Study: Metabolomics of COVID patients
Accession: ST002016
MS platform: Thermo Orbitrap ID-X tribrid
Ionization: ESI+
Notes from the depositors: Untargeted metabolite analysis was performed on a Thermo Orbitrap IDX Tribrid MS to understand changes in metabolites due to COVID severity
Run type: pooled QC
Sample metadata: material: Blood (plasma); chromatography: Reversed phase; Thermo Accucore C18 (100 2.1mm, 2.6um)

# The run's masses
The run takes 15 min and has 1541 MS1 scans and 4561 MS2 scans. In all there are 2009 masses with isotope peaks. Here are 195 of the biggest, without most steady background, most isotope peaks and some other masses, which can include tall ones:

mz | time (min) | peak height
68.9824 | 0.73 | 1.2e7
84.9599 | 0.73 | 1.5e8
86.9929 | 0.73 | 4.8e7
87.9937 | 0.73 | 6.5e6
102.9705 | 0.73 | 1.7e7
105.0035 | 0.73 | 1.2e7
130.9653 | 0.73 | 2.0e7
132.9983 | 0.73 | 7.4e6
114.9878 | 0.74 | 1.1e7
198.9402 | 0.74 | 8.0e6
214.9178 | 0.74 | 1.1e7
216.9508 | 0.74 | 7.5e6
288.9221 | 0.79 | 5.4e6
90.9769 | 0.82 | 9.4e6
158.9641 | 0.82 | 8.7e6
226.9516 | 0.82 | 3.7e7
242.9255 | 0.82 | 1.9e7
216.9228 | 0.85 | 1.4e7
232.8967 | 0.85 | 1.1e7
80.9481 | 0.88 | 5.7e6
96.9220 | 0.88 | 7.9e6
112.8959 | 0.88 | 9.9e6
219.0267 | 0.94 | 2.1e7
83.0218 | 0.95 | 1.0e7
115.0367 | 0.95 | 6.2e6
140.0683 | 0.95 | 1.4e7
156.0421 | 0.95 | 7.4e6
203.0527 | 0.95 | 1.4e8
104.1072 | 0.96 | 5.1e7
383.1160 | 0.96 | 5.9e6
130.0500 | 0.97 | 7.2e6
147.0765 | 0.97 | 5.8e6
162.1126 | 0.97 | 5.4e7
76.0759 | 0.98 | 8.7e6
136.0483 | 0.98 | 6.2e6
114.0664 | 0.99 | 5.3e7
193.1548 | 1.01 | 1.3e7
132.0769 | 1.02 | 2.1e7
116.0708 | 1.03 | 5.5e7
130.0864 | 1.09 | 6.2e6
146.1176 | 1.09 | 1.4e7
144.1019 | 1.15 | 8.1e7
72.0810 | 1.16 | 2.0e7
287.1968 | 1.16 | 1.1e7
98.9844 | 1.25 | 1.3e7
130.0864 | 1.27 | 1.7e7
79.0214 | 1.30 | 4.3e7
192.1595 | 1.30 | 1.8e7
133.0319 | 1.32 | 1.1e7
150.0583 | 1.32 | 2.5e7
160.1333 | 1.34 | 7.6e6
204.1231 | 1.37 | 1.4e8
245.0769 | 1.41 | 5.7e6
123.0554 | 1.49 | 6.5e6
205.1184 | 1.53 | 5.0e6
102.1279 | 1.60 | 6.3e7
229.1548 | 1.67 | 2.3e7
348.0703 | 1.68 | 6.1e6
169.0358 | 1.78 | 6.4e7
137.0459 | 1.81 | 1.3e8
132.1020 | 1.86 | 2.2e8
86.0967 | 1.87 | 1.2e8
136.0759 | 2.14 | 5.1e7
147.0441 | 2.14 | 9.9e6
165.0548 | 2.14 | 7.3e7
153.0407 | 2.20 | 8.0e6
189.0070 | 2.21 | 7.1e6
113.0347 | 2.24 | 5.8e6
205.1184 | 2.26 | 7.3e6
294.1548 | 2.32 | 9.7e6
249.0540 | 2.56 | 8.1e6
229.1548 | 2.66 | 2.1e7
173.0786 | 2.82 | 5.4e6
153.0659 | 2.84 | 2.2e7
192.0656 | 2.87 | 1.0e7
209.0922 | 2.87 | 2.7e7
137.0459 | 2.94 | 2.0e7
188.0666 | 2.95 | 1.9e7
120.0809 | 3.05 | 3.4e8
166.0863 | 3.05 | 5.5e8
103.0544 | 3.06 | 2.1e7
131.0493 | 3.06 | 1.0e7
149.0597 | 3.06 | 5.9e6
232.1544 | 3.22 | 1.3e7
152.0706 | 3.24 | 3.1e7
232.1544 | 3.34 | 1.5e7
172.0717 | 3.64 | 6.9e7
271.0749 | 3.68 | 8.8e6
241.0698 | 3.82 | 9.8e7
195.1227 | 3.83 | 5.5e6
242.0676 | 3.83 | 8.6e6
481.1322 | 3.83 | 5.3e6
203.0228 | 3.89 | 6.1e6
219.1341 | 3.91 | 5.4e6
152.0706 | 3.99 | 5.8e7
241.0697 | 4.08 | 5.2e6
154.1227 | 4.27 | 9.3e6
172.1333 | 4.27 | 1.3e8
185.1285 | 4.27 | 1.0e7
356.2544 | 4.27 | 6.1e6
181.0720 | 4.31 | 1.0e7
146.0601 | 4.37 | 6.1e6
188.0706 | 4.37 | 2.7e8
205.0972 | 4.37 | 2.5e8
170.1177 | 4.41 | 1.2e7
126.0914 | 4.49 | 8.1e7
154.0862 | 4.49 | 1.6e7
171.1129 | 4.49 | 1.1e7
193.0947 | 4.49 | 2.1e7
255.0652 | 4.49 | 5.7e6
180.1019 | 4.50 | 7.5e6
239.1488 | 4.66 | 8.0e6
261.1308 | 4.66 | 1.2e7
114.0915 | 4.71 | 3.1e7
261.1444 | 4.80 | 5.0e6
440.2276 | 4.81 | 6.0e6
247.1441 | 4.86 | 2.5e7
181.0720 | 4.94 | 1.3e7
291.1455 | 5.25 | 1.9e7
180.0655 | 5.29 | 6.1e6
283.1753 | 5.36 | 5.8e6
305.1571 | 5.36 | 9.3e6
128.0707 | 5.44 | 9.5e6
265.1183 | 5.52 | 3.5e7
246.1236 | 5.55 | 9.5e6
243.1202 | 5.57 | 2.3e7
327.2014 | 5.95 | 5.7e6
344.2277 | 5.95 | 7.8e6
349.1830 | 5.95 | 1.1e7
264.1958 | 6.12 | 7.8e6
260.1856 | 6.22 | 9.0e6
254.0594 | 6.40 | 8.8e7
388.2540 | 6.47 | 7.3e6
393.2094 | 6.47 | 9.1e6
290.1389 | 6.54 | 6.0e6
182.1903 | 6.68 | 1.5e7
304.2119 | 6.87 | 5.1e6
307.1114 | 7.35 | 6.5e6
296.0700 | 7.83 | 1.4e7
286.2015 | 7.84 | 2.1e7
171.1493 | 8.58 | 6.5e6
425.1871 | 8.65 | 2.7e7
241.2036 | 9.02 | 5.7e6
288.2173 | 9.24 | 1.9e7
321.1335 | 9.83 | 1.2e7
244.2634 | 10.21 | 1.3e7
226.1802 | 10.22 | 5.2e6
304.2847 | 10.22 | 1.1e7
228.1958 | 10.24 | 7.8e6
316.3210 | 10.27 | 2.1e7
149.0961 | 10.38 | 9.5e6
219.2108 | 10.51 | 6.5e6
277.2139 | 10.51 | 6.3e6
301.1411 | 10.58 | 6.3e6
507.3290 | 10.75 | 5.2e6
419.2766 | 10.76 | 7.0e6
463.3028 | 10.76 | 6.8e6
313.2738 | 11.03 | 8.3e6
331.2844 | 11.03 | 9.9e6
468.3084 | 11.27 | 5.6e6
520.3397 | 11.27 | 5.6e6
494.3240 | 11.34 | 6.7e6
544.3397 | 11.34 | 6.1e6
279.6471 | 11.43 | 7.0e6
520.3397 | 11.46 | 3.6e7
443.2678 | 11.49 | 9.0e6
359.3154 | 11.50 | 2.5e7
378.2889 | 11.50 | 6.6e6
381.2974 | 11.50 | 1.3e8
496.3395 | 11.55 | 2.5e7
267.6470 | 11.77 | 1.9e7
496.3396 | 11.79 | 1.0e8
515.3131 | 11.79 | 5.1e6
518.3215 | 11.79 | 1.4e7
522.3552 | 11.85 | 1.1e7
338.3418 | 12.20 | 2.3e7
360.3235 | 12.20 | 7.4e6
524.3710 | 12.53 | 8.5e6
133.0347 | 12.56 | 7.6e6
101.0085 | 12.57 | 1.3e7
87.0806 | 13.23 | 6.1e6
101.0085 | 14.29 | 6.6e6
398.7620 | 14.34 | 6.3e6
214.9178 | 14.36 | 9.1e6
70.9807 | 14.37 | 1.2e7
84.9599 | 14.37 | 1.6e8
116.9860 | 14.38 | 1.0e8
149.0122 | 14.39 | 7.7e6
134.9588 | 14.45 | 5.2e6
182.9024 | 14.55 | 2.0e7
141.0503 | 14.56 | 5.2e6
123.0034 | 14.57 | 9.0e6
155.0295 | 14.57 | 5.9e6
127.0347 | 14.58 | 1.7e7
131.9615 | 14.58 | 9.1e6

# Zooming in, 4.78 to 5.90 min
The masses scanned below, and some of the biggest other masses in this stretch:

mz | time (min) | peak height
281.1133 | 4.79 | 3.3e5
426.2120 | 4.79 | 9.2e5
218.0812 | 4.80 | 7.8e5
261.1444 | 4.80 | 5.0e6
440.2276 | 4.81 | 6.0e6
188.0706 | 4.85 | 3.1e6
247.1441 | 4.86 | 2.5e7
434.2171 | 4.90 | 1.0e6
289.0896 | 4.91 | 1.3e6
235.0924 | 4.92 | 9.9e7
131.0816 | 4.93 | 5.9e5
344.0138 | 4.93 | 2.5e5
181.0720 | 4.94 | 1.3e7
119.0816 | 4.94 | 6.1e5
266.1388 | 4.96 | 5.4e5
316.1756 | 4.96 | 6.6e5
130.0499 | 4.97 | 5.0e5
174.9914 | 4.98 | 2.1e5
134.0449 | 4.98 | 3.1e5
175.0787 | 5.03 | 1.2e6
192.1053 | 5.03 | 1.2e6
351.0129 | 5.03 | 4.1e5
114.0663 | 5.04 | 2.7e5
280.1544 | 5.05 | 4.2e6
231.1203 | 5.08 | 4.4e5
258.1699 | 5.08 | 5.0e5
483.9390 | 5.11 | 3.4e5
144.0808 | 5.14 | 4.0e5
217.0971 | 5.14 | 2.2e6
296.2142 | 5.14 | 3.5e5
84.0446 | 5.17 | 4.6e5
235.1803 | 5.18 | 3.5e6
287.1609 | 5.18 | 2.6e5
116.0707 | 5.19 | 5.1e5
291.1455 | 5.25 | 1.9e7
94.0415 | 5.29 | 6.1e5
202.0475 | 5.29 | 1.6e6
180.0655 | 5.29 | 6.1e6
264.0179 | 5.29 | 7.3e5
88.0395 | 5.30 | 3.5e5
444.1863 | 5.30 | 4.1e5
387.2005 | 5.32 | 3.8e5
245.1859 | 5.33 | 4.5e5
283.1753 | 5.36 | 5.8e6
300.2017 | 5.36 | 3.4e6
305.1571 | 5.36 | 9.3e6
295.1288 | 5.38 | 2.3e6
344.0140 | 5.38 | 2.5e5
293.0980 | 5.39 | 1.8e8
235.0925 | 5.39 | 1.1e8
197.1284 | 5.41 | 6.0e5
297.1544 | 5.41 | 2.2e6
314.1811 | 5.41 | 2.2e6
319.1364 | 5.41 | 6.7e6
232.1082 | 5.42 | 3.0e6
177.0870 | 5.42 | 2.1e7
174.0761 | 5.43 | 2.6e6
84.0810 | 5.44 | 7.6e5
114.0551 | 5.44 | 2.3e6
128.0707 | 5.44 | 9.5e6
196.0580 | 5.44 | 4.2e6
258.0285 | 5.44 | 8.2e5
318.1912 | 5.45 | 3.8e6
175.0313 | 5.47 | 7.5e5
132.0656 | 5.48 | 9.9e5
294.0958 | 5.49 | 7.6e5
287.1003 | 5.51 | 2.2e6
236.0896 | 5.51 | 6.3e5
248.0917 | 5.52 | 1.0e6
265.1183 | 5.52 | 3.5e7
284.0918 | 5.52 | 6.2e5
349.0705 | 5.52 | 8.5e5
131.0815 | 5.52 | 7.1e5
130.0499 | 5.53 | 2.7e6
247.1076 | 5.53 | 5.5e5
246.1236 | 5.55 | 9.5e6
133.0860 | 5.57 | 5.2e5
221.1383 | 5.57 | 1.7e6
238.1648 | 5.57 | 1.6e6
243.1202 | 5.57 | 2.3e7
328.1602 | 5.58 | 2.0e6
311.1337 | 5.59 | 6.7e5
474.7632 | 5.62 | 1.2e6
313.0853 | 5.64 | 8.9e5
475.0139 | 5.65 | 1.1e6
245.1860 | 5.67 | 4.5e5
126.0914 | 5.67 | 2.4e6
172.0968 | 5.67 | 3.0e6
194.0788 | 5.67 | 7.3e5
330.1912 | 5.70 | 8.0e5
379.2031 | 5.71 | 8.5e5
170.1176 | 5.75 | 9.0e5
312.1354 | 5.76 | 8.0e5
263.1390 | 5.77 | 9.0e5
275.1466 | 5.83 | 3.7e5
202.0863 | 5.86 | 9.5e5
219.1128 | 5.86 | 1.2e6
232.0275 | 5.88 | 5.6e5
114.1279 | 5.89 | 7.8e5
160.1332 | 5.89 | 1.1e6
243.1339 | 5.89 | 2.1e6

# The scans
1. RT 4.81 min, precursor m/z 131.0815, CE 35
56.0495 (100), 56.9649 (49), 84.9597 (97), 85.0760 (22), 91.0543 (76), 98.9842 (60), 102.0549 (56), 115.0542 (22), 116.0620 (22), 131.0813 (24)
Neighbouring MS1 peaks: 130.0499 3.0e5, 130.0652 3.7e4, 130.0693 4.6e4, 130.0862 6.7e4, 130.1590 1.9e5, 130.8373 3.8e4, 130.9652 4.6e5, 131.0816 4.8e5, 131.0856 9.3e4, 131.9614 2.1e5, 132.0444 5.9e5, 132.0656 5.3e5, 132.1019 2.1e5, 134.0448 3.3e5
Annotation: Ion C5H11N2O2+, likely [M+H]+ of C5H10N2O2; structure open. Much of the strong signal is not assigned to this ion. The spectrum may be mixed.

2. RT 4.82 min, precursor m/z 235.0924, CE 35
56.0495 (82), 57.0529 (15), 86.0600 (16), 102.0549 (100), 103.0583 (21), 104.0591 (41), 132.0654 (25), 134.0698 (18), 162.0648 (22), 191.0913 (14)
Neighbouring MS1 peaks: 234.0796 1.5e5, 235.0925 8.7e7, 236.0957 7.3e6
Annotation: [M+H]+ of C8H14N2O6; best candidate, uncertain: Ethylenediaminetriacetic acid, O=C(O)CNCCN(CC(=O)O)CC(=O)O.
Fragment ions:
- m/z 132.0654 C5H10NO3+
- m/z 102.0549 C4H8NO2+
- m/z 86.0600 C4H8NO+
- m/z 56.0495 C3H6N+
Candidates for C8H14N2O6 [M+H]+, with the chance of each:
- 0.61 Ethylenediaminetriacetic acid, O=C(O)CNCCN(CC(=O)O)CC(=O)O
- 0.39 other

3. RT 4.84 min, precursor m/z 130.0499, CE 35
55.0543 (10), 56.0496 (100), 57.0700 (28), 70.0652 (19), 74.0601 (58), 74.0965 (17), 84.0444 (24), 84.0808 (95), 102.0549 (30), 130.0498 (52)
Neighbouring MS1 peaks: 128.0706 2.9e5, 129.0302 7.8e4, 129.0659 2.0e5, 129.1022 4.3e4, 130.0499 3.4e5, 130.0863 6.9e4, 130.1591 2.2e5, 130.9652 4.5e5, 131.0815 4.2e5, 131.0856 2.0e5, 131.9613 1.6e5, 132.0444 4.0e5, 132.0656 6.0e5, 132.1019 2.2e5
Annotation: The ion is C5H8NO3+. Class: Carboxylic acids and derivatives.
Fragment ions:
- m/z 130.0498 C5H8NO3+ (precursor)
- m/z 102.0549 C4H8NO2+ (loss of CO)
- m/z 84.0444 C4H6NO+ (loss of CH2O2)
- m/z 74.0601 C3H8NO+ (loss of C2O2)
- m/z 56.0496 C3H6N+ (loss of C2H2O3)
- m/z 55.0543 C4H7+ (loss of CHNO3)

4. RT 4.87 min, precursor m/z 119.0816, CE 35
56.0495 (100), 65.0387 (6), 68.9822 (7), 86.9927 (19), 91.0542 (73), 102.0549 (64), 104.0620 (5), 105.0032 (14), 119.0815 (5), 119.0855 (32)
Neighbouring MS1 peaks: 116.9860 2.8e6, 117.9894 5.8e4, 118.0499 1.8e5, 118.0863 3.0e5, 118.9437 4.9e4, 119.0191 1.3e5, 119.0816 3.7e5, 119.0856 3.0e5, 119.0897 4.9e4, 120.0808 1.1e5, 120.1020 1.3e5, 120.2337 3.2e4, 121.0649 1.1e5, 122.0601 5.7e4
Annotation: Ion C4H11N2O2+, likely [M+H]+ of C4H10N2O2; structure open. The spectrum may be mixed.
Fragment ions:
- m/z 119.0815 C4H11N2O2+ (precursor)
- m/z 102.0549 C4H8NO2+ (loss of NH3)
- m/z 56.0495 C3H6N+ (loss of CH5NO2)
Candidates for C4H10N2O2 [M+H]+, with the chance of each:
- 0.47 2,4-Diaminobutyric acid, NCCC(N)C(=O)O
- 0.15 N-(2-Aminoethyl)glycine, NCCNCC(=O)O
- 0.03 2,3-diaminobutanoic acid, CC(N)C(N)C(=O)O
- 0.35 other

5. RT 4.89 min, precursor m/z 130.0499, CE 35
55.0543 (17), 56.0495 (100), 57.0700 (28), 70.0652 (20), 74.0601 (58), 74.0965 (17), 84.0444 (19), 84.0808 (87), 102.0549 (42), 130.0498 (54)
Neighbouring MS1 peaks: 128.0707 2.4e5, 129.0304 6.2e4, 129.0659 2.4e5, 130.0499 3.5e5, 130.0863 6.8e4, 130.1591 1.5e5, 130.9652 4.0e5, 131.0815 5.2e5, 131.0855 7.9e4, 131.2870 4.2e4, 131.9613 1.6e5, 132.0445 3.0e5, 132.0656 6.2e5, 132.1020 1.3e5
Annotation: The ion is C5H8NO3+.
Fragment ions:
- m/z 130.0498 C5H8NO3+ (precursor)
- m/z 102.0549 C4H8NO2+ (loss of CO)
- m/z 84.0444 C4H6NO+ (loss of CH2O2)
- m/z 74.0601 C3H8NO+ (loss of C2O2)
- m/z 56.0495 C3H6N+ (loss of C2H2O3)
- m/z 55.0543 C4H7+ (loss of CHNO3)

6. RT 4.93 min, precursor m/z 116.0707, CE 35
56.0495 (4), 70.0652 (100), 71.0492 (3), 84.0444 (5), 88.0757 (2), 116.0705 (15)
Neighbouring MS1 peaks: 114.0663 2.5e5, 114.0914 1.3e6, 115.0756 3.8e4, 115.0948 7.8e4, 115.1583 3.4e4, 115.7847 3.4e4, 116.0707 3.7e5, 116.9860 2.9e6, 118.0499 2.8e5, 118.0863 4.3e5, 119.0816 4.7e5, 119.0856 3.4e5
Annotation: Likely Proline, O=C(O)C1CCCN1 (C5H9NO2, [M+H]+).
Fragment ions:
- m/z 116.0705 C5H10NO2+ (precursor)
- m/z 84.0444 C4H6NO+ (loss of CH4O)
- m/z 70.0652 C4H8N+ pyrrolinium (proline/pyrrolidine immonium)
- m/z 56.0495 C3H6N+ (loss of C2H4O2)
Candidates for C5H9NO2 [M+H]+, with the chance of each:
- 0.71 Proline, O=C(O)C1CCCN1
- 0.29 other

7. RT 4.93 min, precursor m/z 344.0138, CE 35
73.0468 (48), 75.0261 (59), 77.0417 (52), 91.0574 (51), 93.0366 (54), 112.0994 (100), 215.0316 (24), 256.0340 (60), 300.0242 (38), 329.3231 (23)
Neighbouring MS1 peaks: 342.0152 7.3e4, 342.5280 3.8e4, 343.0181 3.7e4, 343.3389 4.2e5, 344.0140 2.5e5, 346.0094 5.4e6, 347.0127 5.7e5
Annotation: Neutral losses: CO2 to 300.0242. The spectrum may be mixed.

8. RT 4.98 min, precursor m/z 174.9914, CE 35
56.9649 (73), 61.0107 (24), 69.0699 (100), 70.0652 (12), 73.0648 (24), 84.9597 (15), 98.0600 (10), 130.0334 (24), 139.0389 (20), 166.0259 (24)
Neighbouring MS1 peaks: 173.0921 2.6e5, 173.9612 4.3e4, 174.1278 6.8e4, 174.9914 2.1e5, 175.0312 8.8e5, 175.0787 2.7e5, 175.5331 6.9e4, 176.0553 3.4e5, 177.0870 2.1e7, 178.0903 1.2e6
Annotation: Unassigned. The spectrum may be mixed.

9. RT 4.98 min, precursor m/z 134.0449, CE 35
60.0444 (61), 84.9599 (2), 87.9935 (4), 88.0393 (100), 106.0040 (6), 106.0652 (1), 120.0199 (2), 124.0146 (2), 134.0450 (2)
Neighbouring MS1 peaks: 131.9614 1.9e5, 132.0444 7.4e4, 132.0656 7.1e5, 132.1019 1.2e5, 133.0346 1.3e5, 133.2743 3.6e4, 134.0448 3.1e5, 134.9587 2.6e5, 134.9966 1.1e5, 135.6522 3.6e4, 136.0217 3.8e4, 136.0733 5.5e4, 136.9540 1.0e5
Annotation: Likely Iminodiacetic acid, O=C(O)CNCC(=O)O (C4H7NO4, [M+H]+). Class: Carboxylic acids and derivatives.
Fragment ions:
- m/z 134.0450 C4H8NO4+ (precursor)
- m/z 88.0393 C3H6NO2+ (loss of CH2O2)
- m/z 60.0444 C2H6NO+ (loss of C2H2O3)
Candidates for C4H7NO4 [M+H]+, with the chance of each:
- 0.79 Iminodiacetic acid, O=C(O)CNCC(=O)O
- 0.21 other

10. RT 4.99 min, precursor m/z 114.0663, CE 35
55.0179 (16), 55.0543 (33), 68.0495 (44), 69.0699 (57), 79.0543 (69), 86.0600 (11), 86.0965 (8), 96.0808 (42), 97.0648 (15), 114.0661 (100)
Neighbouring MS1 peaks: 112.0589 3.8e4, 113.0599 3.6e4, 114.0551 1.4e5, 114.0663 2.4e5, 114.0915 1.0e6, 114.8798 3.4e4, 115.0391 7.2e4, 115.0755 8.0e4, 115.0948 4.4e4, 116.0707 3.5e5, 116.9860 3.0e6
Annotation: The ion is C4H8N3O+. The spectrum may be mixed.

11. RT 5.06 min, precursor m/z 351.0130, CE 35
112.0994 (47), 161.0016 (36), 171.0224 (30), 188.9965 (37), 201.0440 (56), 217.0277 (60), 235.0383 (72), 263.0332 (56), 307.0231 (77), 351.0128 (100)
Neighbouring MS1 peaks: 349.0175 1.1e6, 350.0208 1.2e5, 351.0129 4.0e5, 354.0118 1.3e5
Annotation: Neutral losses: CO2 to 307.0231. Candidate ion formulas, none certain: C10H11N2O10S+ 0.35.

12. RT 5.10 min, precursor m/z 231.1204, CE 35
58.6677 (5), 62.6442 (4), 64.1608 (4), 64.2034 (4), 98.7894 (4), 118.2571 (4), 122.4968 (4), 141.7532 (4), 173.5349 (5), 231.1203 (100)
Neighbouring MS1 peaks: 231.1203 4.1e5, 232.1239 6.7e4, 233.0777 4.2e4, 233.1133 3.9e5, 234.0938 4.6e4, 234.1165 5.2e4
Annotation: The ion is C9H20NaO5+. This ion alone may not settle the call.

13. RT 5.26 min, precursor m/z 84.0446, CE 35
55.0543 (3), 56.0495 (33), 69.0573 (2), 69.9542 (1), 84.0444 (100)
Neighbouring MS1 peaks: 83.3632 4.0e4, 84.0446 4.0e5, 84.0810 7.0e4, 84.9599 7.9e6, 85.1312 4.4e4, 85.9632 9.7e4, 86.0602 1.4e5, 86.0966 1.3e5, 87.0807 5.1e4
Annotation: Ion C4H6NO+, likely [M+H]+ of C4H5NO; structure open.
Fragment ions:
- m/z 84.0444 C4H6NO+ (precursor)
- m/z 56.0495 C3H6N+ (loss of CO)

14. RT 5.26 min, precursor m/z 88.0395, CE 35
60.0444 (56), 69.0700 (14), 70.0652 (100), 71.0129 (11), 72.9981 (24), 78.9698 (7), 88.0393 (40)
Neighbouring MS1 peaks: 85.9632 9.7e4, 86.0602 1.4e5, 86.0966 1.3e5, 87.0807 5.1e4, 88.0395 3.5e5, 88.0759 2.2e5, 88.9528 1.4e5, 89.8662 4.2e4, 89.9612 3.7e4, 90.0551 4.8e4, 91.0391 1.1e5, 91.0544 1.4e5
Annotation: Ion C3H6NO2+, likely [M+H]+ of C3H5NO2; structure open.

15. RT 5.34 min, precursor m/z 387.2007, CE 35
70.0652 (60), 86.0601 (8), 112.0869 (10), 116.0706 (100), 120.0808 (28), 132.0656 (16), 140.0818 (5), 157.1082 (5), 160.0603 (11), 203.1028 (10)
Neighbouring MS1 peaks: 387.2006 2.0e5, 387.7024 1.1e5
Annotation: Small ions: 160.0603 C6H10NO4+, 157.1082 C6H13N4O+, 140.0818 C6H10N3O+, 132.0656 C5H10NO3+, 120.0808 C8H10N+, 116.0706 C5H10NO2+, 112.0869 C5H10N3+, 86.0601 C4H8NO+, 70.0652 C4H8N+.

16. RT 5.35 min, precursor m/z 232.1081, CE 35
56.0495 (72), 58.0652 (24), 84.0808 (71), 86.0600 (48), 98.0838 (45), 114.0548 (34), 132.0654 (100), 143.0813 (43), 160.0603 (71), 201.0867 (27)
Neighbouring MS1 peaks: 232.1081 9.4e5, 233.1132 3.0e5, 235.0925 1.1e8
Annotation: The ion is C12H14N3O2+. A better scan would help confirm this.
Fragment ions:
- m/z 143.0813 C6H11N2O2+ (loss of C6H3N)
- m/z 114.0548 C5H8NO2+
- m/z 86.0600 C4H8NO+
- m/z 84.0808 C5H10N+
- m/z 58.0652 C3H8N+
- m/z 56.0495 C3H6N+

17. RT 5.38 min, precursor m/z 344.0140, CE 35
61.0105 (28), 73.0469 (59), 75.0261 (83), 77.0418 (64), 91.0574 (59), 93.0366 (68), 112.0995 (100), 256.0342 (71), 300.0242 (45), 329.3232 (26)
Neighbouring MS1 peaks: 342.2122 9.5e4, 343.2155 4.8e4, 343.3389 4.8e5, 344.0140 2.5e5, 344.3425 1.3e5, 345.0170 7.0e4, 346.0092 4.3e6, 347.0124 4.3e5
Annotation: Neutral losses: CO2 to 300.0242. The spectrum may be mixed.

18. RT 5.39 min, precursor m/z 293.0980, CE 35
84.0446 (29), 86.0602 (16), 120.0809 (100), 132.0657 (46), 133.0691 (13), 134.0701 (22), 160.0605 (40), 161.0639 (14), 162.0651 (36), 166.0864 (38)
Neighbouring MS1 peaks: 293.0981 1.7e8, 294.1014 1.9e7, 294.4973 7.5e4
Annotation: [M+H]+ of C10H16N2O8; probably EDTA, O=C(O)CN(CCN(CC(=O)O)CC(=O)O)CC(=O)O or a near isomer.
Fragment ions:
- m/z 166.0864 C9H12NO2+
- m/z 160.0605 C6H10NO4+
- m/z 132.0657 C5H10NO3+
- m/z 120.0809 C8H10N+
- m/z 86.0602 C4H8NO+
- m/z 84.0446 C4H6NO+
Candidates for C10H16N2O8 [M+H]+, with the chance of each:
- 0.50 EDTA, O=C(O)CN(CCN(CC(=O)O)CC(=O)O)CC(=O)O
- 0.08 O=CC(O)N(CCN(CC(=O)O)CC(=O)O)CC(=O)O
- 0.05 CC(=O)ON(CCN(CC(=O)O)CC(=O)O)CC(=O)O
- 0.04 O=COCN(CCN(COC=O)CC(=O)O)CC(=O)O
- 0.03 C=C(OO)N(CCN(CC(=O)O)CC(=O)O)C(=C)OO
- 0.30 other

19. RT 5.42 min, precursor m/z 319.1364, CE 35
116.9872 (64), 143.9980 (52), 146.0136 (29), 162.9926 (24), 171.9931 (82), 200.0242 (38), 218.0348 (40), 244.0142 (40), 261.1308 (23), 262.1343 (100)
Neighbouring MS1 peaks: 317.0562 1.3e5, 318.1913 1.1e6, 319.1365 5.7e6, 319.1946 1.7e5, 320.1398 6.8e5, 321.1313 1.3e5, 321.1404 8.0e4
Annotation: Best ion formula, uncertain: C12H24NaO8+. A better scan would help confirm this. Much of the strong signal is not assigned to this ion.

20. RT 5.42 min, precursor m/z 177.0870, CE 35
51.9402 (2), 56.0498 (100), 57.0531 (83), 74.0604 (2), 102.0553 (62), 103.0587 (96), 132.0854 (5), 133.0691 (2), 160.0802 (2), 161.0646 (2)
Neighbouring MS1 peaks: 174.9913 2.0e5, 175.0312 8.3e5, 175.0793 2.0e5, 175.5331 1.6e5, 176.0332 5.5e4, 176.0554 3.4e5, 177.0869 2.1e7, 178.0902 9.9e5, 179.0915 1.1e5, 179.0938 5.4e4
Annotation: Likely Ethylenediaminediacetic acid, O=C(O)CNCCNCC(=O)O (C6H12N2O4, [M+H]+). Much of the strong signal is not assigned to this ion.

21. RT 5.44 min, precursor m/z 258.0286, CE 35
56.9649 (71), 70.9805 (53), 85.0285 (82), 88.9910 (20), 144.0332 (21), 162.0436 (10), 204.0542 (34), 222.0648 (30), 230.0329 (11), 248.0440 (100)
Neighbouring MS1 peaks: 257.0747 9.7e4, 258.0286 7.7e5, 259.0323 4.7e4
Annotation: Neutral losses: CO to 230.0329. Small ions: 85.0285 C4H5O2+.

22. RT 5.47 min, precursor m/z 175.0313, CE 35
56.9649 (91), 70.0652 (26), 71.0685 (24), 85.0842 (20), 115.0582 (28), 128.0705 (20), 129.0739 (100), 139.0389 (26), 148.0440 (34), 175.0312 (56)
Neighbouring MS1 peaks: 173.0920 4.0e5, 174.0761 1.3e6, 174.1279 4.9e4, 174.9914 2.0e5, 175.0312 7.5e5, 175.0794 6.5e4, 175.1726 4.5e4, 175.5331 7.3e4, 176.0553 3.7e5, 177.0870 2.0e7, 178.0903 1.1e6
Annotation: Unassigned.

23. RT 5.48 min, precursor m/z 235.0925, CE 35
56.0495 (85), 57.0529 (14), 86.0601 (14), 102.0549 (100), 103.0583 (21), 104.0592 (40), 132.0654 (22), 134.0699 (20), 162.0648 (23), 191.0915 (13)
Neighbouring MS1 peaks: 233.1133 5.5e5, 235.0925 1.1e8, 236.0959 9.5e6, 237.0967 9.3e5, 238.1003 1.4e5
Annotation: [M+H]+ of C8H14N2O6; best candidate, uncertain: Ethylenediaminetriacetic acid, O=C(O)CNCCN(CC(=O)O)CC(=O)O.
Fragment ions:
- m/z 132.0654 C5H10NO3+
- m/z 102.0549 C4H8NO2+
- m/z 86.0601 C4H8NO+
- m/z 56.0495 C3H6N+
Candidates for C8H14N2O6 [M+H]+, with the chance of each:
- 0.61 Ethylenediaminetriacetic acid, O=C(O)CNCCN(CC(=O)O)CC(=O)O
- 0.39 other

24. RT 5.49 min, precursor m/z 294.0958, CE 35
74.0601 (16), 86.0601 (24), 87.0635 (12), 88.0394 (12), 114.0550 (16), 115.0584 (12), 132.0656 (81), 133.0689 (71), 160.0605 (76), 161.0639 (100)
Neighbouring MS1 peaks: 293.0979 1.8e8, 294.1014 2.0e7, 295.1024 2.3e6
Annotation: Small ions: 160.0605 C6H10NO4+, 132.0656 C5H10NO3+, 114.0550 C5H8NO2+, 88.0394 C3H6NO2+, 86.0601 C4H8NO+, 74.0601 C3H8NO+. The spectrum may be mixed.

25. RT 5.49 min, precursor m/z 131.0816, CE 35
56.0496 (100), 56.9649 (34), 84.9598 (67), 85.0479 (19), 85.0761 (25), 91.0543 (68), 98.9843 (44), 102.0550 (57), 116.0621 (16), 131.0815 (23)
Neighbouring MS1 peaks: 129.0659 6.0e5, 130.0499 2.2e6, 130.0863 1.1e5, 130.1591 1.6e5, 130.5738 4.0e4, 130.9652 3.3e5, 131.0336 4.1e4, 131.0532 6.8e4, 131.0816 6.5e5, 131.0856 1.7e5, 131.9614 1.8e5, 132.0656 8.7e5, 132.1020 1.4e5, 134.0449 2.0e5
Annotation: Ion C5H11N2O2+, likely [M+H]+ of C5H10N2O2; structure open. Much of the strong signal is not assigned to this ion. The spectrum may be mixed.

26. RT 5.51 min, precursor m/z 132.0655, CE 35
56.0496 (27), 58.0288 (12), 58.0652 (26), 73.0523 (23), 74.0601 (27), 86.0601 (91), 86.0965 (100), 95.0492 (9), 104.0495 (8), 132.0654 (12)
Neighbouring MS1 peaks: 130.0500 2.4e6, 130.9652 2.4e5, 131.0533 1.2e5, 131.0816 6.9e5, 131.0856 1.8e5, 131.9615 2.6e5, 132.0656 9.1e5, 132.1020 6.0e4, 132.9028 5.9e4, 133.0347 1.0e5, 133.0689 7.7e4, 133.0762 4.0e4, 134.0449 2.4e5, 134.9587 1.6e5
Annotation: The ion is C5H10NO3+. May be an in-source fragment.
Fragment ions:
- m/z 132.0654 C5H10NO3+ (precursor)
- m/z 86.0601 C4H8NO+ (loss of CH2O2)
- m/z 74.0601 C3H8NO+ (loss of C2H2O2)
- m/z 58.0652 C3H8N+ (loss of C2H2O3)
- m/z 58.0288 C2H4NO+ (loss of C3H6O2)
- m/z 56.0496 C3H6N+ (loss of C2H4O3)

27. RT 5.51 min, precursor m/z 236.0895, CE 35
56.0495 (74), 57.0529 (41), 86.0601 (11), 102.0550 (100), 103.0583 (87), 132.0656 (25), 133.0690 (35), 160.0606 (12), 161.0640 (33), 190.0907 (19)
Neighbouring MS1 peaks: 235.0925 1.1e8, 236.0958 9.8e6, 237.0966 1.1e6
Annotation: Small ions: 160.0606 C6H10NO4+, 132.0656 C5H10NO3+, 102.0550 C4H8NO2+, 86.0601 C4H8NO+, 56.0495 C3H6N+. The spectrum may be mixed.

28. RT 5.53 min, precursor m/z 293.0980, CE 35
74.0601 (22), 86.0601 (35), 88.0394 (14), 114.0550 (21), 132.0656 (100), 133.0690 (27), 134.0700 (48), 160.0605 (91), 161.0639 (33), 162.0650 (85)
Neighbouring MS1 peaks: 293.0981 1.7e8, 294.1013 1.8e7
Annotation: Likely EDTA, O=C(O)CN(CCN(CC(=O)O)CC(=O)O)CC(=O)O (C10H16N2O8, [M+H]+).
Fragment ions:
- m/z 160.0605 C6H10NO4+ (*CCN(CC(=O)O)CC(=O)O)
- m/z 132.0656 C5H10NO3+
- m/z 114.0550 C5H8NO2+
- m/z 88.0394 C3H6NO2+
- m/z 86.0601 C4H8NO+
- m/z 74.0601 C3H8NO+
Candidates for C10H16N2O8 [M+H]+, with the chance of each:
- 0.77 EDTA, O=C(O)CN(CCN(CC(=O)O)CC(=O)O)CC(=O)O
- 0.03 CC(N(CC(=O)O)CC(=O)O)N(CC(=O)O)CC(=O)O
- 0.20 other

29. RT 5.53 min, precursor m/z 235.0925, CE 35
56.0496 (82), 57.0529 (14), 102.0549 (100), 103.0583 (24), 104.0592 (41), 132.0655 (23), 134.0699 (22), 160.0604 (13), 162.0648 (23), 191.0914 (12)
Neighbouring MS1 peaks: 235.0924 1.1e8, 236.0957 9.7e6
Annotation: [M+H]+ of C8H14N2O6; best candidate, uncertain: Ethylenediaminetriacetic acid, O=C(O)CNCCN(CC(=O)O)CC(=O)O.
Fragment ions:
- m/z 160.0604 C6H10NO4+ (loss of C2H5NO2)
- m/z 132.0655 C5H10NO3+
- m/z 102.0549 C4H8NO2+
- m/z 56.0496 C3H6N+
Candidates for C8H14N2O6 [M+H]+, with the chance of each:
- 0.61 Ethylenediaminetriacetic acid, O=C(O)CNCCN(CC(=O)O)CC(=O)O
- 0.39 other

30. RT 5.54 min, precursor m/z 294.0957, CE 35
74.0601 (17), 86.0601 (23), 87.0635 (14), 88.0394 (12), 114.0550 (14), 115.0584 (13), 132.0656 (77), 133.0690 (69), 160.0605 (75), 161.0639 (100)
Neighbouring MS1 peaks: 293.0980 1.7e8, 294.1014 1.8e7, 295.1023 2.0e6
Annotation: Small ions: 160.0605 C6H10NO4+, 132.0656 C5H10NO3+, 114.0550 C5H8NO2+, 88.0394 C3H6NO2+, 86.0601 C4H8NO+, 74.0601 C3H8NO+. The spectrum may be mixed.

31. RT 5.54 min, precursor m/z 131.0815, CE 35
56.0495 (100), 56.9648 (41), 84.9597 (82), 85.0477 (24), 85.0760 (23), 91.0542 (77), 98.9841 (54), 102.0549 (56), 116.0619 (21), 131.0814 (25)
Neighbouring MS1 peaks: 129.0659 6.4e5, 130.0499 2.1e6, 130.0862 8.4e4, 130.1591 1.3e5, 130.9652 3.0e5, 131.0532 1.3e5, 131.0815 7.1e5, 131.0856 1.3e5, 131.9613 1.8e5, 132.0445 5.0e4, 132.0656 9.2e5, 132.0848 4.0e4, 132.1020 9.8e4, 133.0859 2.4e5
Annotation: Ion C5H11N2O2+, likely [M+H]+ of C5H10N2O2; structure open. Much of the strong signal is not assigned to this ion.

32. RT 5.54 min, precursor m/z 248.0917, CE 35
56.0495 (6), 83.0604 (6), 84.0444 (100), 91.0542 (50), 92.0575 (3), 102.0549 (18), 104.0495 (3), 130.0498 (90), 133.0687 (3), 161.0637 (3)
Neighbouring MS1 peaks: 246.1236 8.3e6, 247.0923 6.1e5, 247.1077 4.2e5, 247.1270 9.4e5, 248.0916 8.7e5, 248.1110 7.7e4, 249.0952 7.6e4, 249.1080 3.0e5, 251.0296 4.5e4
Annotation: Tentatively N-Phenylacetylglutamic acid, O=C(O)CCC(NC(=O)Cc1ccccc1)C(=O)O or a related isomer (C13H15NO5, [M+H-H2O]+). Class: Carboxylic acids and derivatives.
Fragment ions:
- m/z 130.0498 C5H8NO3+
- m/z 102.0549 C4H8NO2+
- m/z 91.0542 C7H7+
- m/z 84.0444 C4H6NO+
- m/z 56.0495 C3H6N+
Candidates for C13H15NO5 [M+H-H2O]+, with the chance of each:
- 0.44 N-Phenylacetylglutamic acid, O=C(O)CCC(NC(=O)Cc1ccccc1)C(=O)O
- 0.56 other

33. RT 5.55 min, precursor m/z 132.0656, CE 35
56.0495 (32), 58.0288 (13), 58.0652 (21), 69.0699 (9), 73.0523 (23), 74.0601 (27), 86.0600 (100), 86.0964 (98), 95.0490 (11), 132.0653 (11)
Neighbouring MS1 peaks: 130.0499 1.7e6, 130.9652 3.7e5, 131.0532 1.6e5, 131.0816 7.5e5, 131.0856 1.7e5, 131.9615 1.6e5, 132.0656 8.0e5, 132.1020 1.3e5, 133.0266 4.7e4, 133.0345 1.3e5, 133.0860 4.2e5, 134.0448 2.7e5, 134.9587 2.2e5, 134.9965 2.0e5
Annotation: Ion C5H10NO3+, likely [M+H]+ of C5H9NO3; structure open.
Fragment ions:
- m/z 132.0653 C5H10NO3+ (precursor)
- m/z 86.0600 C4H8NO+ (loss of CH2O2)
- m/z 74.0601 C3H8NO+ (loss of C2H2O2)
- m/z 58.0652 C3H8N+ (loss of C2H2O3)
- m/z 58.0288 C2H4NO+ (loss of C3H6O2)
- m/z 56.0495 C3H6N+ (loss of C2H4O3)

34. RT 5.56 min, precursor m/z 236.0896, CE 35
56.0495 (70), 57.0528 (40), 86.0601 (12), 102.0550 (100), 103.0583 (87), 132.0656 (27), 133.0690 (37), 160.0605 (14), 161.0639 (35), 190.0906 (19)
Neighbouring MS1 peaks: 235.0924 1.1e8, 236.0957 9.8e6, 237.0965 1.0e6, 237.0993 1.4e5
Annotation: Small ions: 160.0605 C6H10NO4+, 132.0656 C5H10NO3+, 102.0550 C4H8NO2+, 86.0601 C4H8NO+, 56.0495 C3H6N+. The spectrum may be mixed.

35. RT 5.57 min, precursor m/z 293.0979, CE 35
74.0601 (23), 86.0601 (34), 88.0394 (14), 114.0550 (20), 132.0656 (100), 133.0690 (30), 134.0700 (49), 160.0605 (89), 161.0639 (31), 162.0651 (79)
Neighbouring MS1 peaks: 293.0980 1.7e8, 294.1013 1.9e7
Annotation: Likely EDTA, O=C(O)CN(CCN(CC(=O)O)CC(=O)O)CC(=O)O (C10H16N2O8, [M+H]+). Class: Carboxylic acids and derivatives.
Fragment ions:
- m/z 160.0605 C6H10NO4+ (*CCN(CC(=O)O)CC(=O)O)
- m/z 132.0656 C5H10NO3+
- m/z 114.0550 C5H8NO2+
- m/z 88.0394 C3H6NO2+
- m/z 86.0601 C4H8NO+
- m/z 74.0601 C3H8NO+
Candidates for C10H16N2O8 [M+H]+, with the chance of each:
- 0.77 EDTA, O=C(O)CN(CCN(CC(=O)O)CC(=O)O)CC(=O)O
- 0.03 CC(N(CC(=O)O)CC(=O)O)N(CC(=O)O)CC(=O)O
- 0.20 other

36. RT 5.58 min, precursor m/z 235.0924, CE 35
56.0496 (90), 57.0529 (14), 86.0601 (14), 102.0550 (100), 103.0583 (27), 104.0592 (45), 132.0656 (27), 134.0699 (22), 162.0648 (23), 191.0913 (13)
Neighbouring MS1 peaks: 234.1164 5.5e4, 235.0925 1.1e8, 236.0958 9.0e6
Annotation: [M+H]+ of C8H14N2O6; best candidate, uncertain: Ethylenediaminetriacetic acid, O=C(O)CNCCN(CC(=O)O)CC(=O)O. Class: Carboxylic acids and derivatives.
Fragment ions:
- m/z 132.0656 C5H10NO3+
- m/z 102.0550 C4H8NO2+
- m/z 86.0601 C4H8NO+
- m/z 56.0496 C3H6N+
Candidates for C8H14N2O6 [M+H]+, with the chance of each:
- 0.61 Ethylenediaminetriacetic acid, O=C(O)CNCCN(CC(=O)O)CC(=O)O
- 0.39 other

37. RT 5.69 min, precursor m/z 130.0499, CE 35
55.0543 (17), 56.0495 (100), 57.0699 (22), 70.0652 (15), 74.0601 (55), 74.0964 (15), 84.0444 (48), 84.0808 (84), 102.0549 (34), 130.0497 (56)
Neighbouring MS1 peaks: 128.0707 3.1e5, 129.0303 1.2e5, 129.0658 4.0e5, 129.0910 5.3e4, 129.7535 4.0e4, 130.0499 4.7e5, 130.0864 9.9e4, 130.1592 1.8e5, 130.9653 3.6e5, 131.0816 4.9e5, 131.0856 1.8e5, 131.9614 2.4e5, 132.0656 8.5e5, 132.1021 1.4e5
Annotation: The ion is C5H8NO3+. Class: Carboxylic acids and derivatives.
Fragment ions:
- m/z 130.0497 C5H8NO3+ (precursor)
- m/z 102.0549 C4H8NO2+ (loss of CO)
- m/z 84.0444 C4H6NO+ (loss of CH2O2)
- m/z 74.0601 C3H8NO+ (loss of C2O2)
- m/z 56.0495 C3H6N+ (loss of C2H2O3)
- m/z 55.0543 C4H7+ (loss of CHNO3)

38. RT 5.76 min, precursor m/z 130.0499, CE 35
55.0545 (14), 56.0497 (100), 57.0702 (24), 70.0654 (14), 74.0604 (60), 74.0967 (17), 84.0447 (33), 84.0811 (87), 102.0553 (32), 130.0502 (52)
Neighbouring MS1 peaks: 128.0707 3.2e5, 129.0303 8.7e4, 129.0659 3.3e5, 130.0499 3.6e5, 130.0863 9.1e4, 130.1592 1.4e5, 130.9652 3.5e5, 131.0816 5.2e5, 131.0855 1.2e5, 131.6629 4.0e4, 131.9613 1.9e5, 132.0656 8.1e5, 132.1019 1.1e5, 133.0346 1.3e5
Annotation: The ion is C5H8NO3+. Class: Carboxylic acids and derivatives.
Fragment ions:
- m/z 130.0502 C5H8NO3+ (precursor)
- m/z 102.0553 C4H8NO2+ (loss of CO)
- m/z 84.0447 C4H6NO+ (loss of CH2O2)
- m/z 74.0604 C3H8NO+ (loss of C2O2)
- m/z 56.0497 C3H6N+ (loss of C2H2O3)
- m/z 55.0545 C4H7+ (loss of CHNO3)

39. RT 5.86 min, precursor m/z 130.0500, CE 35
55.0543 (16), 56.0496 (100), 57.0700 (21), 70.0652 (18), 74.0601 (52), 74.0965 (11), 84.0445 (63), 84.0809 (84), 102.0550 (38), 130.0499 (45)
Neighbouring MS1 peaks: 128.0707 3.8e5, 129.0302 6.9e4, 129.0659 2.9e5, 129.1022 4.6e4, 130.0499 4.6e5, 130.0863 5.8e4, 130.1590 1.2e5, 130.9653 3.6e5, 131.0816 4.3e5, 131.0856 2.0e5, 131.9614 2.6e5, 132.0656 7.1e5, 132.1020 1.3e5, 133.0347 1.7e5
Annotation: The ion is C5H8NO3+. Class: Carboxylic acids and derivatives.
Fragment ions:
- m/z 130.0499 C5H8NO3+ (precursor)
- m/z 102.0550 C4H8NO2+ (loss of CO)
- m/z 84.0445 C4H6NO+ (loss of CH2O2)
- m/z 74.0601 C3H8NO+ (loss of C2O2)
- m/z 56.0496 C3H6N+ (loss of C2H2O3)
- m/z 55.0543 C4H7+ (loss of CHNO3)

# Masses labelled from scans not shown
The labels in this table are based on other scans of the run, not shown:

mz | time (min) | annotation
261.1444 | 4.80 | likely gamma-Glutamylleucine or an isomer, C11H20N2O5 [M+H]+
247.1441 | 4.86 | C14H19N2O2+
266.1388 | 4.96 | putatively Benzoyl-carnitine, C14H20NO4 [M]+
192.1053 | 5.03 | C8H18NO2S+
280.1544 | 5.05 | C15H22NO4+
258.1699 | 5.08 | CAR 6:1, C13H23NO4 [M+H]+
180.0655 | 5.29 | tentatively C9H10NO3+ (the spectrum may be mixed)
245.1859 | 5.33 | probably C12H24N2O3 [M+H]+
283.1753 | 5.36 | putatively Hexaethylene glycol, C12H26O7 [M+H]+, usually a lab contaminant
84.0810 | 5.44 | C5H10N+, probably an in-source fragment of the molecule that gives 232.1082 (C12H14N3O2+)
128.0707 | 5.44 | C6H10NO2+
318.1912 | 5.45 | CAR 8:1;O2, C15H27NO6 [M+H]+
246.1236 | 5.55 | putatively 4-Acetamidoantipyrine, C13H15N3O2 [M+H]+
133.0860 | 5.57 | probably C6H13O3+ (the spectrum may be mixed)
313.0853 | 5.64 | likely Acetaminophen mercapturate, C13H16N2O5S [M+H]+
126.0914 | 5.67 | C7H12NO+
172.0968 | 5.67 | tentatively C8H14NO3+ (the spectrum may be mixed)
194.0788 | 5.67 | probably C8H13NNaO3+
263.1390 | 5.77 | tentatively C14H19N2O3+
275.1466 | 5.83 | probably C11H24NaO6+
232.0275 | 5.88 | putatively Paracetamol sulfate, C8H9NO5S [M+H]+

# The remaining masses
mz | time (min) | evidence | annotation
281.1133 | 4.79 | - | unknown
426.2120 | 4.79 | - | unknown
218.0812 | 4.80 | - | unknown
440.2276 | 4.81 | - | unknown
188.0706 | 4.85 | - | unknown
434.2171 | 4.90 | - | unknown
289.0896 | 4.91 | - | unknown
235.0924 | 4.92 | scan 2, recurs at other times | tentatively Ethylenediaminetriacetic acid, C8H14N2O6 [M+H]+ (perhaps background, or a peak's tail)
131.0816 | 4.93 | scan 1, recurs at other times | probably C5H10N2O2 [M+H]+ (the spectrum may be mixed) (perhaps background, or a peak's tail)
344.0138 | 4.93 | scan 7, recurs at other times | unknown (perhaps background, or a peak's tail)
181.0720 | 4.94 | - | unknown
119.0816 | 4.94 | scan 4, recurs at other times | probably C4H10N2O2 [M+H]+ (the spectrum may be mixed) (perhaps background, or a peak's tail)
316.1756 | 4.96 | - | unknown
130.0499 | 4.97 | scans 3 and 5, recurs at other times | C5H8NO3+ (perhaps background, or a peak's tail)
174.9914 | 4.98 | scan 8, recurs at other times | unknown (perhaps background, or a peak's tail)
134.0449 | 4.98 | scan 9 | likely Iminodiacetic acid, C4H7NO4 [M+H]+
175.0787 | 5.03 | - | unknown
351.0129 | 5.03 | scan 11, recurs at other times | unknown (perhaps background, or a peak's tail)
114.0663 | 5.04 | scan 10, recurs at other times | probably C4H8N3O+ (the spectrum may be mixed) (perhaps background, or a peak's tail)
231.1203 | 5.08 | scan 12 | probably C9H20NaO5+
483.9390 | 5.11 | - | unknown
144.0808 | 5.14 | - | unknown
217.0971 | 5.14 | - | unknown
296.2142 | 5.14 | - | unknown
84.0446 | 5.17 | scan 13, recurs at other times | probably C4H5NO [M+H]+ (perhaps background, or a peak's tail)
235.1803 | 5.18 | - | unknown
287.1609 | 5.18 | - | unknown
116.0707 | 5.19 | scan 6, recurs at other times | likely Proline, C5H9NO2 [M+H]+ (perhaps background, or a peak's tail)
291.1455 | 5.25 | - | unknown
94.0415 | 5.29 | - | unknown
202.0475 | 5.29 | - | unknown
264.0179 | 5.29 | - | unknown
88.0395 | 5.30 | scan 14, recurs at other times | probably C3H5NO2 [M+H]+ (perhaps background, or a peak's tail)
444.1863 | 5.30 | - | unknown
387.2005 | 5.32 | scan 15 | unknown
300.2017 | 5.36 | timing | probably [M+NH4]+ of the molecule that gives 283.1753 (putatively Hexaethylene glycol), usually a lab contaminant
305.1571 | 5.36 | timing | probably [M+Na]+ of the molecule that gives 283.1753 (putatively Hexaethylene glycol), usually a lab contaminant
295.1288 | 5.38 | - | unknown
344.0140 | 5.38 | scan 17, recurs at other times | unknown (perhaps background, or a peak's tail)
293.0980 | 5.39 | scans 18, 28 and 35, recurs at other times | likely EDTA or an isomer, C10H16N2O8 [M+H]+, usually a lab contaminant (perhaps background, or a peak's tail)
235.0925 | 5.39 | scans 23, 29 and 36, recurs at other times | tentatively Ethylenediaminetriacetic acid, C8H14N2O6 [M+H]+ (perhaps background, or a peak's tail)
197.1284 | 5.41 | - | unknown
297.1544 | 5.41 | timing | probably [M+H]+ of the molecule that gives 319.1364 (tentatively C12H24O8)
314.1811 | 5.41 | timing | probably [M+NH4]+ of the molecule that gives 319.1364 (tentatively C12H24O8)
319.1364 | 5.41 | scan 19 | tentatively C12H24NaO8+ (the spectrum may be mixed), which with 297.1544 and 314.1811 fits [M+Na]+ of C12H24O8
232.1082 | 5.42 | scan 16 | probably C12H14N3O2+
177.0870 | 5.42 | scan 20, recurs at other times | likely Ethylenediaminediacetic acid, C6H12N2O4 [M+H]+ (the spectrum may be mixed) (perhaps background, or a peak's tail)
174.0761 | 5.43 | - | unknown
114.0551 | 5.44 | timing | probably an in-source fragment of the molecule that gives 232.1082 (C12H14N3O2+)
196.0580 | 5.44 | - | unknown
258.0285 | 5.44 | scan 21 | unknown
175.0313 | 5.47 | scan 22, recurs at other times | unknown (perhaps background, or a peak's tail)
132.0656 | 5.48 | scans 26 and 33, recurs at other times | probably C5H9NO3 [M+H]+ (perhaps background, or a peak's tail)
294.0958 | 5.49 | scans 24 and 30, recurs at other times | unknown (perhaps background, or a peak's tail)
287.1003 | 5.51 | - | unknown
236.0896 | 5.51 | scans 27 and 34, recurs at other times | unknown (perhaps background, or a peak's tail)
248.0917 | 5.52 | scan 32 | tentatively N-Phenylacetylglutamic acid or an isomer, C13H15NO5 [M+H-H2O]+
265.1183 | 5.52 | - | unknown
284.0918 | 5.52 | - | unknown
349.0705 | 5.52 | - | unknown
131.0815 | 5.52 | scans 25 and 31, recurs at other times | probably C5H10N2O2 [M+H]+ (the spectrum may be mixed) (perhaps background, or a peak's tail)
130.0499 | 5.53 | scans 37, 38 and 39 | C5H8NO3+
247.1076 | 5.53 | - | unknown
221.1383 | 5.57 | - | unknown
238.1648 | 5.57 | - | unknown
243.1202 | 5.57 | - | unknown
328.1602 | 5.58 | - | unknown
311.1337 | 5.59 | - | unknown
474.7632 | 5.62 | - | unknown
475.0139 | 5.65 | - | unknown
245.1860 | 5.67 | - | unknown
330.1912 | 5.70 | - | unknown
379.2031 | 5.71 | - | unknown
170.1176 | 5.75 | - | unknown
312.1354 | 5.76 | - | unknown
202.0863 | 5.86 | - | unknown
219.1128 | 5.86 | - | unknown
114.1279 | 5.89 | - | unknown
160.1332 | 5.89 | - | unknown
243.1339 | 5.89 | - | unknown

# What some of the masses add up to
- At 5.36 min, 3 masses probably come from one molecule, putatively Hexaethylene glycol (C12H26O7), usually a lab contaminant: 283.1753 [M+H]+, 305.1571 [M+Na]+ and 300.2017 [M+NH4]+.
- At 5.41 min, 3 masses probably come from one molecule, C12H24O8: 319.1364 [M+Na]+, 297.1544 [M+H]+ and 314.1811 [M+NH4]+.